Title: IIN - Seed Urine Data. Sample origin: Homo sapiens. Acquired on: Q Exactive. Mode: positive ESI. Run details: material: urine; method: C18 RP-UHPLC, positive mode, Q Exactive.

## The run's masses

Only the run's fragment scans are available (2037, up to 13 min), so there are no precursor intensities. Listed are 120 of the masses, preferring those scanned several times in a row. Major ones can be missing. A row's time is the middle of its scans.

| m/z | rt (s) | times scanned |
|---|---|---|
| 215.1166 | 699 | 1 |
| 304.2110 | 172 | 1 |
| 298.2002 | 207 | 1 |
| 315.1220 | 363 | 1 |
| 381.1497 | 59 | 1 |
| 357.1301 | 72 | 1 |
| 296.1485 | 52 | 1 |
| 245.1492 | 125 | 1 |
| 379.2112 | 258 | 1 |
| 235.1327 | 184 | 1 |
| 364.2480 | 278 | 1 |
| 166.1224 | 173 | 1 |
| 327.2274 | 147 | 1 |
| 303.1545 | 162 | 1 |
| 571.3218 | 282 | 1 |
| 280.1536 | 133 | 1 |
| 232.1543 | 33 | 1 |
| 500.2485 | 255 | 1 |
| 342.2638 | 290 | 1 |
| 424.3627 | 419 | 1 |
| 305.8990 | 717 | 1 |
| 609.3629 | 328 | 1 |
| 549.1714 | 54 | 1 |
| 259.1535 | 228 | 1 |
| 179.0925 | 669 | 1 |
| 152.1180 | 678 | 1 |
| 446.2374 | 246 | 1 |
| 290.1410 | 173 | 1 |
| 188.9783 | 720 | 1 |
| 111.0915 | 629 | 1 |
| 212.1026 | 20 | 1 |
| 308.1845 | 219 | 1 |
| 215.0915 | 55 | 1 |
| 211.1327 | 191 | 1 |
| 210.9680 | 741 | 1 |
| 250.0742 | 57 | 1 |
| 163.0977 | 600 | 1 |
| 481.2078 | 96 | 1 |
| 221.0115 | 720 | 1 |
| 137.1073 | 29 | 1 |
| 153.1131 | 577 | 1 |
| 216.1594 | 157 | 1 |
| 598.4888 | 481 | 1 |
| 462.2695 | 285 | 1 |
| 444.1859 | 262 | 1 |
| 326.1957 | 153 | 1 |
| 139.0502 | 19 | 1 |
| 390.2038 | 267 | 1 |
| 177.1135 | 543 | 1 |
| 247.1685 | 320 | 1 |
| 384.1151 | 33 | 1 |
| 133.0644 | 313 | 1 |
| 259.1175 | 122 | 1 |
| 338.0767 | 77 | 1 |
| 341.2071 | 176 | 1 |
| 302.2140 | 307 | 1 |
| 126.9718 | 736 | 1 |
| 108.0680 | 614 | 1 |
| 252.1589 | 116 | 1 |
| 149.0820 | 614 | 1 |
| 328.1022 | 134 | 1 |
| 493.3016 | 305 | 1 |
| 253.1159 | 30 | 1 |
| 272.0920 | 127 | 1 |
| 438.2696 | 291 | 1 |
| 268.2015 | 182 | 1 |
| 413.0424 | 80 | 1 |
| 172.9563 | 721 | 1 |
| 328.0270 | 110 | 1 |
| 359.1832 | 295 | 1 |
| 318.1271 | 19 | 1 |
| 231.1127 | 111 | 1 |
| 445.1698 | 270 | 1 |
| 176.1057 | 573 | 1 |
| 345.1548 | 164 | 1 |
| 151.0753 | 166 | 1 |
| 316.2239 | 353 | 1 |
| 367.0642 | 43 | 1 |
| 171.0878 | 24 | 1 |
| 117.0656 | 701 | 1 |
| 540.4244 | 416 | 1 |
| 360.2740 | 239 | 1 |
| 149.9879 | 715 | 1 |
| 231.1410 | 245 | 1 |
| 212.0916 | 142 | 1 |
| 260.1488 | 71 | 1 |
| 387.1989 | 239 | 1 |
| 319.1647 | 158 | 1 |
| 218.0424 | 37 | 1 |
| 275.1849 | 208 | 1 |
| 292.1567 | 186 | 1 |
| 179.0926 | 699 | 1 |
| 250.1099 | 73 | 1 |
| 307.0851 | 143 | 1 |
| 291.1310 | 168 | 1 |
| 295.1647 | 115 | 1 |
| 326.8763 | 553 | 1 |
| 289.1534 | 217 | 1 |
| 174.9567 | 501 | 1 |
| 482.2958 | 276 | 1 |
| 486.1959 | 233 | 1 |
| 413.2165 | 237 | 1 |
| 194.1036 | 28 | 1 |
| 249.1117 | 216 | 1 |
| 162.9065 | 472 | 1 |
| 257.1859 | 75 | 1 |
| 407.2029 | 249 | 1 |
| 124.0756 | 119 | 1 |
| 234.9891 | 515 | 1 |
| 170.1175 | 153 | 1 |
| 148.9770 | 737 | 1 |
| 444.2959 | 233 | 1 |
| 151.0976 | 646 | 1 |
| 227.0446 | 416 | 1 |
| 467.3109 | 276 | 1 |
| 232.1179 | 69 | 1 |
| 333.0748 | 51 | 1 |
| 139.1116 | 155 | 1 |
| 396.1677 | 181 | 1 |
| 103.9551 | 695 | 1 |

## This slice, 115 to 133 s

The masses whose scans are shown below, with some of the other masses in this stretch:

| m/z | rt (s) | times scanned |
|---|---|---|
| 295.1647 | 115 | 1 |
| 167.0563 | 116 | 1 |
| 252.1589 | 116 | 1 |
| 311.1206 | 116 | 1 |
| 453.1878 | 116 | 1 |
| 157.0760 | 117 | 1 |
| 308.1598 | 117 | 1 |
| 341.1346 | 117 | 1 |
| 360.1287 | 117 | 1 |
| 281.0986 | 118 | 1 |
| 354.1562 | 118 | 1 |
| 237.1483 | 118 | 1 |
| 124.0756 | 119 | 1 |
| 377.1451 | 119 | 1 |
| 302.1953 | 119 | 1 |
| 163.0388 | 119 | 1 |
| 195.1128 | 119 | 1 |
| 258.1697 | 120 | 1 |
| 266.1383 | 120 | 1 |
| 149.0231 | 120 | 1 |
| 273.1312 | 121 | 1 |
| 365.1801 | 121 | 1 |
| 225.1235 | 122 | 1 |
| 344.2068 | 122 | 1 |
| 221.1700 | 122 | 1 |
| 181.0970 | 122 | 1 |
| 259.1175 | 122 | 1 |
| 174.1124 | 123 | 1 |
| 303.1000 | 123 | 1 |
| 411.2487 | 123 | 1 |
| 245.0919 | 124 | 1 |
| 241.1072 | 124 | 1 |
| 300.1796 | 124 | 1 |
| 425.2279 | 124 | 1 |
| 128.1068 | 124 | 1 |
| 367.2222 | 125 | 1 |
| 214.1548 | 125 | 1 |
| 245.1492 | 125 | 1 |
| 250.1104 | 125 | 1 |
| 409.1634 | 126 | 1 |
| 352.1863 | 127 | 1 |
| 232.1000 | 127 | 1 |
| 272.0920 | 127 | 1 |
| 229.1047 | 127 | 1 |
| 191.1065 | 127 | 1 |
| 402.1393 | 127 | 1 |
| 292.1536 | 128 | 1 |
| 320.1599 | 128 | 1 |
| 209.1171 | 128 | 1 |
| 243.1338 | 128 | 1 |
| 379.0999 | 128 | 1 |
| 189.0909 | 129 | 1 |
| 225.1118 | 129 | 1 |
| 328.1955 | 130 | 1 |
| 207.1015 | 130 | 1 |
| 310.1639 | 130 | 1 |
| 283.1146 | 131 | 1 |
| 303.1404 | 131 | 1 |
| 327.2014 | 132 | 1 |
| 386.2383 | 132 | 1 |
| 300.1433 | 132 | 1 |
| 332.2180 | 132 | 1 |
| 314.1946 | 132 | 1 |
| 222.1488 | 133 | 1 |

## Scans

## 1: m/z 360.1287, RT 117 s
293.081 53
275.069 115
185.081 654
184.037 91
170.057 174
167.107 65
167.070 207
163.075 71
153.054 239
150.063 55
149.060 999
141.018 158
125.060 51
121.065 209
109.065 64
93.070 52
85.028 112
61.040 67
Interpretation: C15H22NO9+; most likely C15H18O9 as [M+NH4]+. No structure assigned.
Possible structures for C15H18O9 [M+NH4]+ (probability): 0.10 O=C(CCc1cccc(O)c1)OC1OC(C(=O)O)C(O)C(O)C1O; 0.90 something else
Fragment ions: 85.028 C4H5O2+; 93.070 C7H9+; 109.065 C7H9O+; 121.065 C8H9O+; 125.060 C7H9O2+; 141.018 C6H5O4+; 149.060 C9H9O2+; 153.054 C8H9O3+; 163.075 C10H11O2+ loss of C5H11NO7; 167.070 C9H11O3+ loss of C6H11NO6; 167.107 C10H15O2+ loss of C5H7NO7; 170.057 C8H10O4+•; 185.081 C9H13O4+ loss of C6H9NO5

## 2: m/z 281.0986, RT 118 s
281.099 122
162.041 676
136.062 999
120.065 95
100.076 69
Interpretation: Tentatively 3-hydroxy-2-(7H-purin-6-ylcarbamoylamino)butanoic acid, CC(O)C(NC(=O)Nc1ncnc2nc[nH]c12)C(=O)O (C10H12N6O4, [M+H]+).
Possible structures for C10H12N6O4 [M+H]+ (probability): 0.66 3-hydroxy-2-(7H-purin-6-ylcarbamoylamino)butanoic acid, CC(O)C(NC(=O)Nc1ncnc2nc[nH]c12)C(=O)O; 0.34 something else
Fragment ions: 100.076 C5H10NO+ loss of C5H3N5O3; 120.065 C4H10NO3+ loss of C6H3N5O; 136.062 C5H6N5+ loss of C5H7NO4; 162.041 C6H4N5O+ loss of C4H9NO3; 281.099 C10H13N6O4+ (precursor)

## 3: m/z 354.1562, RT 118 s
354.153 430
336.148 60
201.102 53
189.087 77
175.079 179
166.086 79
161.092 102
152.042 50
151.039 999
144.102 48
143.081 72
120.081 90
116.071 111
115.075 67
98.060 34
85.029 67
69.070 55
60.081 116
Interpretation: Small ions: 161.092 C6H13N2O3+, 143.081 C6H11N2O2+, 120.081 C8H10N+, 116.071 C5H10NO2+, 115.075 C6H11O2+, 85.029 C4H5O2+, 69.070 C5H9+, 60.081 C3H10N+.

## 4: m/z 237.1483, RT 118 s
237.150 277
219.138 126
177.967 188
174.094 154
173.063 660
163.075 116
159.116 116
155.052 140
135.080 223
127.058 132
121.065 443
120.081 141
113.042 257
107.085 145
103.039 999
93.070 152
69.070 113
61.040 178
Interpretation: Losses from the precursor: H2O to 219.138. Small ions: 159.116 C12H15+, 135.080 C9H11O+, 121.065 C8H9O+, 107.085 C8H11+, 103.039 C4H7O3+, 93.070 C7H9+, 69.070 C5H9+.

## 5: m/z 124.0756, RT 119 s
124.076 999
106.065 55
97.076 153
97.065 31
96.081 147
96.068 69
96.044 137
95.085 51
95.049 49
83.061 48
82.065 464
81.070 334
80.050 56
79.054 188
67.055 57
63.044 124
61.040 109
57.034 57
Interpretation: Ion formula C7H10NO+; adduct and structure open.
Fragment ions: 57.034 C3H5O+ loss of C4H5N; 67.055 C5H7+ loss of C2H3NO; 79.054 C6H7+ loss of CH3NO; 80.050 C5H6N+ loss of C2H4O; 81.070 C6H9+ loss of HNCO; 82.065 C5H8N+ loss of C2H2O; 95.049 C6H7O+ loss of CH3N; 96.044 C5H6NO+ loss of C2H4; 96.081 C6H10N+ loss of CO; 97.065 C6H9O+ loss of HCN; 106.065 C7H8N+ loss of H2O; 124.076 C7H10NO+ (precursor)

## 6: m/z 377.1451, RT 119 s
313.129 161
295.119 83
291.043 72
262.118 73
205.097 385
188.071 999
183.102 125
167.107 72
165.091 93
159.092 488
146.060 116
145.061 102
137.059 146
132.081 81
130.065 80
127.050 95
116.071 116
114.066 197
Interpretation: Likely NC(CC(=O)O)C(=O)NCC(=O)NC(Cc1c[nH]c2ccccc12)C(=O)O or a close isomer (C17H20N4O6, [M+H]+).
Fragment ions: 114.066 C4H8N3O+; 116.071 C5H10NO2+; 127.050 C5H7N2O2+; 130.065 C9H8N+; 132.081 C9H10N+; 137.059 C8H9O2+; 145.061 C5H9N2O3+; 146.060 C9H8NO+; 159.092 C10H11N2+; 165.091 C10H13O2+; 167.107 C10H15O2+; 183.102 C10H15O3+ loss of C7H6N4O3; 188.071 C11H10NO2+ loss of C6H11N3O4; 205.097 C11H13N2O2+ loss of C6H8N2O4; 262.118 C13H16N3O3+ loss of C4H5NO3; 313.129 C16H17N4O3+ loss of CH2O2 + H2O

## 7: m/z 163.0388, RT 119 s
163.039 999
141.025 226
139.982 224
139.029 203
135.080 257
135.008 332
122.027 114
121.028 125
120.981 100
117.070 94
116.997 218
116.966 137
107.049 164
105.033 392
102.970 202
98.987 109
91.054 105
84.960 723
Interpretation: Ion formula probably C9H7O3+.

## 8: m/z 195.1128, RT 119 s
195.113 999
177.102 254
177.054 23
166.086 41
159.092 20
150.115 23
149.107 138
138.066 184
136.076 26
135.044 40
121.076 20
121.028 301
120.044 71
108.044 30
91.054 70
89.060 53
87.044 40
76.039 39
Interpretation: Ion formula C10H15N2O2+; adduct and structure open.
Fragment ions: 76.039 C2H6NO2+ loss of C8H9N; 87.044 C4H7O2+ loss of C6H8N2; 91.054 C7H7+ loss of C3H8N2O2; 108.044 C6H6NO+ loss of C4H9NO; 120.044 C7H6NO+ loss of C3H9NO; 121.028 C7H5O2+ loss of C3H10N2; 121.076 C7H9N2+ loss of C3H6O2; 135.044 C8H7O2+ loss of C2H8N2; 136.076 C8H10NO+ loss of C2H5NO; 149.107 C9H13N2+ loss of CH2O2; 159.092 C10H11N2+ loss of 2 H2O; 166.086 C9H12NO2+ loss of CH3N; 177.102 C10H13N2O+ loss of H2O; 195.113 C10H15N2O2+ (precursor)

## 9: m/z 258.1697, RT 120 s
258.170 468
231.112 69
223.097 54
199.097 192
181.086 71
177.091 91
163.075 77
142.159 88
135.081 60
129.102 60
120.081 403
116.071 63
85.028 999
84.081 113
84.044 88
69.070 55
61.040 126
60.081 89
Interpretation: Ion formula C13H24NO4+; adduct and structure open. Class: Fatty Acyls.
Fragment ions: 60.081 C3H10N+ loss of C10H14O4; 69.070 C5H9+ loss of C8H15NO4; 84.044 C4H6NO+ loss of C9H18O3; 84.081 C5H10N+ loss of C8H14O4; 85.028 C4H5O2+ loss of C9H19NO2; 116.071 C5H10NO2+ loss of C8H14O2; 120.081 C8H10N+; 135.081 C9H11O+; 142.159 C9H20N+ loss of C4H4O4; 163.075 C10H11O2+; 177.091 C11H13O2+; 181.086 C10H13O3+; 199.097 C10H15O4+ loss of C3H9N; 258.170 C13H24NO4+ (precursor)

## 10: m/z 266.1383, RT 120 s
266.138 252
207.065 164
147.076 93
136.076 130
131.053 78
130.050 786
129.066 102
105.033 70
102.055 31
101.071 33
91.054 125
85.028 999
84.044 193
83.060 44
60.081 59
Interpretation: Ion formula C14H20NO4+; adduct and structure open.
Fragment ions: 60.081 C3H10N+; 84.044 C4H6NO+ loss of C10H14O3; 85.028 C4H5O2+ loss of C10H15NO2; 91.054 C7H7+ loss of C7H13NO4; 105.033 C7H5O+ loss of C7H15NO3; 130.050 C5H8NO3+ loss of C9H12O; 136.076 C8H10NO+ loss of C6H10O3; 207.065 C11H11O4+ loss of C3H9N; 266.138 C14H20NO4+ (precursor)

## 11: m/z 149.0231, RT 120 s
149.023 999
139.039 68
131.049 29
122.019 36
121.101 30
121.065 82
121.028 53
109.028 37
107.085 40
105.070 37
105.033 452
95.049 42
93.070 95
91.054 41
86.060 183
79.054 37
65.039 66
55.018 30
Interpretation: Ion formula C8H5O3+; adduct and structure open.
Fragment ions: 65.039 C5H5+ loss of C3O3; 105.033 C7H5O+ loss of CO2; 121.028 C7H5O2+ loss of CO; 149.023 C8H5O3+ (precursor)

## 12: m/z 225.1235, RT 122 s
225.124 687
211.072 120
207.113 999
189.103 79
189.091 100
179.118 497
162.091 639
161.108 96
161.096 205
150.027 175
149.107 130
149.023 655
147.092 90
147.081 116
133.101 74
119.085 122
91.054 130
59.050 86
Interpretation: C11H17N2O3+; most likely C11H16N2O3 as [M+H]+. No structure assigned.
Fragment ions: 59.050 C3H7O+ loss of C8H10N2O2; 91.054 C7H7+ loss of C4H10N2O3; 119.085 C9H11+ loss of C2H6N2O3; 133.101 C10H13+ loss of CH4N2O3; 147.081 C10H11O+ loss of CH6N2O2; 147.092 C9H11N2+ loss of C2H6O3; 149.107 C9H13N2+ loss of C2H4O3; 161.108 C10H13N2+ loss of CH2O2 + H2O; 162.091 C10H12NO+ loss of CH5NO2; 179.118 C10H15N2O+ loss of CH2O2; 207.113 C11H15N2O2+ loss of H2O; 225.124 C11H17N2O3+ (precursor)

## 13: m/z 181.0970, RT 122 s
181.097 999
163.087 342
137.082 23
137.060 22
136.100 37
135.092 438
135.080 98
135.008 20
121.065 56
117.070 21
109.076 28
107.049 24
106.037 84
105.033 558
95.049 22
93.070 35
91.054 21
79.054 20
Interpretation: Ion formula C9H13N2O2+; adduct and structure open.
Fragment ions: 93.070 C7H9+ loss of C2H4N2O2; 105.033 C7H5O+ loss of C2H8N2O; 107.049 C7H7O+ loss of C2H6N2O; 109.076 C6H9N2+ loss of C3H4O2; 121.065 C8H9O+ loss of CH4N2O; 135.092 C8H11N2+ loss of CH2O2; 163.087 C9H11N2O+ loss of H2O; 181.097 C9H13N2O2+ (precursor)

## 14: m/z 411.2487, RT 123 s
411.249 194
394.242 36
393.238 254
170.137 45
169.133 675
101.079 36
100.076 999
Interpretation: Ion formula probably C21H35N2O6+.
Fragment ions: 100.076 C5H10NO+; 169.133 C9H17N2O+; 393.238 C21H33N2O5+ loss of H2O; 411.249 C21H35N2O6+ (precursor)

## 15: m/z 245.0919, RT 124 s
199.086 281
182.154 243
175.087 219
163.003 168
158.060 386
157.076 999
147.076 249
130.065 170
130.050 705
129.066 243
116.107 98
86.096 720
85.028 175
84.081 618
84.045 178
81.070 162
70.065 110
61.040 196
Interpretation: Ion formula C13H13N2O3+; adduct and structure open.
Fragment ions: 70.065 C4H8N+ loss of C9H5NO3; 81.070 C6H9+ loss of C7H4N2O3; 84.045 C4H6NO+ loss of C9H7NO2; 85.028 C4H5O2+ loss of C9H8N2O; 129.066 C5H9N2O2+ loss of C8H4O; 130.050 C5H8NO3+ loss of C8H5N; 130.065 C9H8N+ loss of C4H5NO3; 157.076 C10H9N2+ loss of C3H4O3; 158.060 C10H8NO+ loss of C3H5NO2; 175.087 C10H11N2O+ loss of C3H2O2; 199.086 C12H11N2O+ loss of CH2O2

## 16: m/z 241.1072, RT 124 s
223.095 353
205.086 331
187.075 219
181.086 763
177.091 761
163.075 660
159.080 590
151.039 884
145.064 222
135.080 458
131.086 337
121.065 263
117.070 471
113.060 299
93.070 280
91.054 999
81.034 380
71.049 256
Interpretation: Formula only (level 4): ion C12H17O5+; adduct uncertain.
Fragment ions: 71.049 C4H7O+ loss of C8H10O4; 81.034 C5H5O+ loss of C7H12O4; 91.054 C7H7+ loss of C5H10O5; 93.070 C7H9+ loss of C5H8O5; 113.060 C6H9O2+ loss of C6H8O3; 117.070 C9H9+ loss of C3H8O5; 121.065 C8H9O+ loss of C4H8O4; 131.086 C10H11+ loss of C2H6O5; 135.080 C9H11O+ loss of C3H6O4; 145.064 C10H9O+; 151.039 C8H7O3+ loss of C4H10O2; 159.080 C11H11O+; 163.075 C10H11O2+ loss of C2H6O3; 177.091 C11H13O2+ loss of CH2O2 + H2O; 181.086 C10H13O3+ loss of C2H4O2; 187.075 C12H11O2+ loss of 3 H2O; 205.086 C12H13O3+ loss of 2 H2O

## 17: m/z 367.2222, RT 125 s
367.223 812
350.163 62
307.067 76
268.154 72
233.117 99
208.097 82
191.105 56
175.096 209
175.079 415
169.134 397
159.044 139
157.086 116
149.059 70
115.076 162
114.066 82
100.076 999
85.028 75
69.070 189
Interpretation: Ion formula probably C19H31N2O5+.
Fragment ions: 69.070 C5H9+; 85.028 C4H5O2+; 100.076 C5H10NO+; 115.076 C6H11O2+; 149.059 C9H9O2+; 157.086 C8H13O3+; 159.044 C10H7O2+; 169.134 C9H17N2O+ loss of C10H14O4; 175.096 C8H15O4+ loss of C11H16N2O; 208.097 C11H14NO3+ loss of C8H17NO2; 233.117 C14H17O3+ loss of C5H14N2O2; 268.154 C14H22NO4+ loss of C5H9NO; 367.223 C19H31N2O5+ (precursor)

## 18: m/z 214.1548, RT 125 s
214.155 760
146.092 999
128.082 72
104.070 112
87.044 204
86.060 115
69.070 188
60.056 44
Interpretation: C10H20N3O2+; most likely C10H19N3O2 as [M+H]+. No structure assigned.
Possible structures for C10H19N3O2 [M+H]+ (probability): 0.21 CC(C)=CCNC(N)=NCCCC(=O)O; 0.10 N-(3-carboxypropyl)-N-(3-methyl-2-butenyl) guanidine, CC(C)=CCN(CCCC(=O)O)C(=N)N; 0.06 CC(C)=CCOC(=O)CCCN=C(N)N (in silico); 0.63 something else
Fragment ions: 69.070 C5H9+ loss of C5H11N3O2; 86.060 C4H8NO+ loss of C6H12N2O; 87.044 C4H7O2+ loss of C6H13N3; 104.070 C4H10NO2+ loss of C6H10N2; 128.082 C5H10N3O+ loss of C5H10O; 146.092 C5H12N3O2+ loss of C5H8; 214.155 C10H20N3O2+ (precursor)

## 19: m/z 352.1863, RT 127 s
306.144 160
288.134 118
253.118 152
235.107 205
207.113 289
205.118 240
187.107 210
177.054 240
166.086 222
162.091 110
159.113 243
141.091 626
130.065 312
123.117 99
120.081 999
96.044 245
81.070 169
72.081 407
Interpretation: C17H26N3O5+; most likely C17H25N3O5 as [M+H]+. No structure assigned.
Possible structures for C17H25N3O5 [M+H]+ (probability): 0.24 Val-Ser-Phe, CC(C)C(N)C(=O)NC(CO)C(=O)NC(Cc1ccccc1)C(=O)O; 0.76 something else
Fragment ions: 72.081 C4H10N+; 81.070 C6H9+; 96.044 C5H6NO+; 120.081 C8H10N+; 123.117 C9H15+; 130.065 C9H8N+; 141.091 C8H13O2+; 159.113 C7H15N2O2+ loss of C10H11NO3; 162.091 C10H12NO+ loss of C7H14N2O4; 166.086 C9H12NO2+ loss of C8H14N2O3; 177.054 C10H9O3+ loss of C7H17N3O2; 187.107 C8H15N2O3+ loss of C9H11NO2; 205.118 C8H17N2O4+ loss of C9H9NO; 207.113 C11H15N2O2+ loss of C6H11NO3; 235.107 C12H15N2O3+ loss of C5H11NO2; 253.118 C12H17N2O4+ loss of C5H9NO; 288.134 C15H18N3O3+; 306.144 C15H20N3O4+ loss of C2H6O

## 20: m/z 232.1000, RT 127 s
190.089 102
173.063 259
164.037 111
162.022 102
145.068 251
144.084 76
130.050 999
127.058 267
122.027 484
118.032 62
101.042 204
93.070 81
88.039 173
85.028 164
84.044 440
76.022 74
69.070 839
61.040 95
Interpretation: C10H18NO3S+; most likely C10H17NO3S as [M+H]+. No structure assigned. Class: Carboxylic acids and derivatives.
Fragment ions: 69.070 C5H9+ loss of C5H9NO3S; 76.022 C2H6NS+ loss of C8H12O3; 84.044 C4H6NO+ loss of C6H12O2S; 85.028 C4H5O2+ loss of C6H13NOS; 88.039 C3H6NO2+ loss of C7H12OS; 93.070 C7H9+ loss of C3H9NO3S; 101.042 C5H9S+ loss of C5H9NO3; 118.032 C4H8NOS+ loss of C6H10O2; 122.027 C3H8NO2S+ loss of C7H10O; 127.058 C7H11S+ loss of C3H7NO3; 130.050 C5H8NO3+ loss of C5H10S; 144.084 C7H14NS+ loss of C3H4O3; 145.068 C7H13OS+ loss of C3H5NO2; 162.022 C5H8NO3S+ loss of C5H10; 164.037 C5H10NO3S+ loss of C5H8; 173.063 C8H13O2S+ loss of C2H5NO; 190.089 C8H16NO2S+ loss of C2H2O

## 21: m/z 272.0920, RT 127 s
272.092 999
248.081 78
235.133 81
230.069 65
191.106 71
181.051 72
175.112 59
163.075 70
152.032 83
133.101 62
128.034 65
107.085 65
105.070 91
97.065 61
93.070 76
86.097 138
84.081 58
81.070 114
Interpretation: C10H19NNaO4S+; most likely C10H19NO4S as [M+Na]+. No structure assigned. This ion alone may not settle the call.
Fragment ions: 81.070 C6H9+ loss of C4H10NNaO4S; 84.081 C5H10N+ loss of C5H9NaO4S; 86.097 C5H12N+ loss of C5H7NaO4S; 93.070 C7H9+; 97.065 C6H9O+ loss of C4H10NNaO3S; 105.070 C8H9+; 107.085 C8H11+; 128.034 C5H6NO3+; 133.101 C10H13+; 152.032 C5H7NNaO3+ loss of C5H12OS; 163.075 C10H11O2+; 272.092 C10H19NNaO4S+ (precursor)

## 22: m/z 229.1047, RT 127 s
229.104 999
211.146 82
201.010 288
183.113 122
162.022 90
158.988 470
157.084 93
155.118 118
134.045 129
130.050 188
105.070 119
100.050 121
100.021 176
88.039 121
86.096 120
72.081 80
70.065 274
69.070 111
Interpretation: Small ions: 155.118 C8H15N2O+, 105.070 C8H9+, 100.050 C3H6N3O+, 86.096 C5H12N+, 72.081 C4H10N+, 70.065 C4H8N+, 69.070 C5H9+.

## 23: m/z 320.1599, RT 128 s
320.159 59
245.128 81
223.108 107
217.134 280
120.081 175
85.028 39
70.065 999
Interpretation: Likely Pro-Phe-Gly, O=C(O)CNC(=O)C(Cc1ccccc1)NC(=O)C1CCCN1 or a close isomer (C16H21N3O4, [M+H]+). Class: Polypeptides.
Fragment ions: 70.065 C4H8N+; 120.081 C8H10N+; 217.134 C13H17N2O+ loss of C3H5NO3; 223.108 C11H15N2O3+ loss of C5H7NO; 245.128 C14H17N2O2+ loss of C2H5NO2; 320.159 C16H22N3O4+ (precursor)

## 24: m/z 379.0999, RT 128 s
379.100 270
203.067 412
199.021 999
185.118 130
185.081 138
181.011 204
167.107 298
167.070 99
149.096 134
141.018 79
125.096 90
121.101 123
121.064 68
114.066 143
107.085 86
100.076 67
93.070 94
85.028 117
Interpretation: C16H20NaO9+; most likely C16H20O9 as [M+Na]+. No structure assigned. A better scan would help confirm this.
Fragment ions: 85.028 C4H5O2+; 93.070 C7H9+; 107.085 C8H11+; 121.064 C8H9O+; 121.101 C9H13+; 125.096 C8H13O+; 141.018 C6H5O4+; 149.096 C10H13O+; 167.070 C9H11O3+; 167.107 C10H15O2+; 181.011 C6H6NaO5+ loss of C10H14O4; 185.081 C9H13O4+ loss of C7H7NaO5; 185.118 C10H17O3+ loss of C6H3NaO6; 199.021 C6H8NaO6+ loss of C10H12O3; 203.067 C10H12NaO3+ loss of C6H8O6; 379.100 C16H20NaO9+ (precursor)

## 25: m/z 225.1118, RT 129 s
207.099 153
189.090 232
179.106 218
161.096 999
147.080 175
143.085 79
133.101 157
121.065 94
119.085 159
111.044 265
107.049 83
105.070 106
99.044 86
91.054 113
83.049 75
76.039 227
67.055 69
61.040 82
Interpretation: Ion formula C12H17O4+; adduct and structure open.
Fragment ions: 67.055 C5H7+ loss of C7H10O4; 83.049 C5H7O+ loss of C7H10O3; 91.054 C7H7+ loss of C5H10O4; 99.044 C5H7O2+ loss of C7H10O2; 105.070 C8H9+ loss of C4H8O4; 107.049 C7H7O+ loss of C5H10O3; 111.044 C6H7O2+ loss of C6H10O2; 119.085 C9H11+ loss of C3H6O4; 121.065 C8H9O+ loss of C4H8O3; 133.101 C10H13+ loss of C2H4O4; 143.085 C11H11+; 147.080 C10H11O+ loss of C2H6O3; 161.096 C11H13O+ loss of CH2O2 + H2O; 179.106 C11H15O2+ loss of CH2O2; 189.090 C12H13O2+ loss of 2 H2O

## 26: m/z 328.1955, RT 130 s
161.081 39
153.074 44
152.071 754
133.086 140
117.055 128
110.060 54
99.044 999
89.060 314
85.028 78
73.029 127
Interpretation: Ion formula probably C13H30NO8+.
Fragment ions: 73.029 C3H5O2+; 85.028 C4H5O2+; 89.060 C4H9O2+; 99.044 C5H7O2+; 117.055 C5H9O3+; 133.086 C6H13O3+ loss of C7H17NO5; 152.071 C8H10NO2+

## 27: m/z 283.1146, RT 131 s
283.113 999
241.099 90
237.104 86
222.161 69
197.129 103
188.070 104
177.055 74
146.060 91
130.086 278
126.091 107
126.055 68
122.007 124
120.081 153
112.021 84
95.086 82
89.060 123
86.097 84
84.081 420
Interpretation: Small ions: 126.091 C7H12NO+, 120.081 C8H10N+, 95.086 C7H11+, 89.060 C4H9O2+. Tentative formulas, best first: C10H23N2O3S2+, score 0.43.

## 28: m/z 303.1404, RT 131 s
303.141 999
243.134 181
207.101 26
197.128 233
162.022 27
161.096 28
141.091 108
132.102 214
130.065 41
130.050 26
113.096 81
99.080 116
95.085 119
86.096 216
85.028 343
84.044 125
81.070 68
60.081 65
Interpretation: Small ions: 141.091 C8H13O2+, 113.096 C7H13O+, 99.080 C6H11O+, 95.085 C7H11+, 86.096 C5H12N+, 85.028 C4H5O2+, 84.044 C4H6NO+, 81.070 C6H9+, 60.081 C3H10N+.

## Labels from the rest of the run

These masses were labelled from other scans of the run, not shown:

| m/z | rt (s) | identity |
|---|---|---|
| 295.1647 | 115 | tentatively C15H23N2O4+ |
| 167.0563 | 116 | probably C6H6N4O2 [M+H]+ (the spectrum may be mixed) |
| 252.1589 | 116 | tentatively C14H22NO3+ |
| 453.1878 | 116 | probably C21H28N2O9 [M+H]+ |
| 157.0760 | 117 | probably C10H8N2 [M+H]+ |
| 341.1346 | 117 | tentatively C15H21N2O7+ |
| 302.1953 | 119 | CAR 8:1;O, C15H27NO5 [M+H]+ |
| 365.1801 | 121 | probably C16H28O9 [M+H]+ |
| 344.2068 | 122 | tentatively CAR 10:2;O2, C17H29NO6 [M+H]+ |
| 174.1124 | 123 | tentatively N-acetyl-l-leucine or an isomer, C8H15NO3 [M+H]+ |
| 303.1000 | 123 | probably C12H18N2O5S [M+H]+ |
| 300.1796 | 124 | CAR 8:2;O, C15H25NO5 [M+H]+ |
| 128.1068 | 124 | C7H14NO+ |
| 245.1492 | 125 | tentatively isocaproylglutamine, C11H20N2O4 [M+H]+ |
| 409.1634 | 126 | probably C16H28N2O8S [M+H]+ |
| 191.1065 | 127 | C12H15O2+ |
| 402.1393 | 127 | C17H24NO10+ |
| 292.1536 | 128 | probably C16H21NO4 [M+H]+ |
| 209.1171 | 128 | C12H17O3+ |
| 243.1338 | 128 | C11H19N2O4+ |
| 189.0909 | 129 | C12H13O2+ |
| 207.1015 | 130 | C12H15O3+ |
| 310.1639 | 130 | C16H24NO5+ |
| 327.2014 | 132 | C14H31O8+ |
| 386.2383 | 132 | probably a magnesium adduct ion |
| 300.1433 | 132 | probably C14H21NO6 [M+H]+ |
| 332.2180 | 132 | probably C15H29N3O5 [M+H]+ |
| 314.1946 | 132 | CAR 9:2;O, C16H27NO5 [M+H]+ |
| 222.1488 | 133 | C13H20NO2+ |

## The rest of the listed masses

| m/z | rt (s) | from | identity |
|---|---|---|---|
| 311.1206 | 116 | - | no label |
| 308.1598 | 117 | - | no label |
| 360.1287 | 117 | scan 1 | probably C15H18O9 [M+NH4]+ |
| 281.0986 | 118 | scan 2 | tentatively 3-hydroxy-2-(7H-purin-6-ylcarbamoylamino)butanoic acid, C10H12N6O4 [M+H]+ |
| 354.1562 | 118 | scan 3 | no label |
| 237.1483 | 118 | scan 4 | no label |
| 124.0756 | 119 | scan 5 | C7H10NO+ |
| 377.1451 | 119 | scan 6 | likely NC(CC(=O)O)C(=O)NCC(=O)NC(Cc1c[nH]c2ccccc12)C(=O)O or an isomer, C17H20N4O6 [M+H]+ |
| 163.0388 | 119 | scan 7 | tentatively C9H7O3+ |
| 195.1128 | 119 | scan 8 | C10H15N2O2+ |
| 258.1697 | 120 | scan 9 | C13H24NO4+ |
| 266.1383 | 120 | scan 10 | C14H20NO4+ |
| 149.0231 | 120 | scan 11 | C8H5O3+ |
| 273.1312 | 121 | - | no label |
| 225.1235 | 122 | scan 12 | probably C11H16N2O3 [M+H]+ |
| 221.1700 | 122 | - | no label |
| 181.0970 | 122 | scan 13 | C9H13N2O2+ |
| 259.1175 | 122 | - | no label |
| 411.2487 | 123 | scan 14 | tentatively C21H35N2O6+ |
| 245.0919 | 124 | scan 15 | C13H13N2O3+ |
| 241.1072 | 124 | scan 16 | C12H17O5+ |
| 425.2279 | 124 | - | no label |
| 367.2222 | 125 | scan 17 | tentatively C19H31N2O5+ |
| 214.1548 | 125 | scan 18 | probably C10H19N3O2 [M+H]+ |
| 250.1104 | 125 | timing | probably [M+H]+ of the molecule that gives 272.0920 (C10H19NO4S) |
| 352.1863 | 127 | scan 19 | probably C17H25N3O5 [M+H]+ |
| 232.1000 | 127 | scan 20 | probably C10H17NO3S [M+H]+ |
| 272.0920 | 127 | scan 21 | probably C10H19NO4S [M+Na]+ |
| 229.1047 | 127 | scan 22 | no label |
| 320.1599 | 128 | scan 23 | likely Pro-Phe-Gly or an isomer, C16H21N3O4 [M+H]+ |
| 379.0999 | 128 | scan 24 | probably C16H20O9 [M+Na]+ |
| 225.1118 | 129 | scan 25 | C12H17O4+ |
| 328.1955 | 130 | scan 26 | tentatively C13H30NO8+ |
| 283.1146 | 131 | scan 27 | no label |
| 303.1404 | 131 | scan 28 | no label |

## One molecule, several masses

- At 127 s, 2 masses probably come from one molecule, C10H19NO4S: 272.0920 [M+Na]+ and 250.1104 [M+H]+.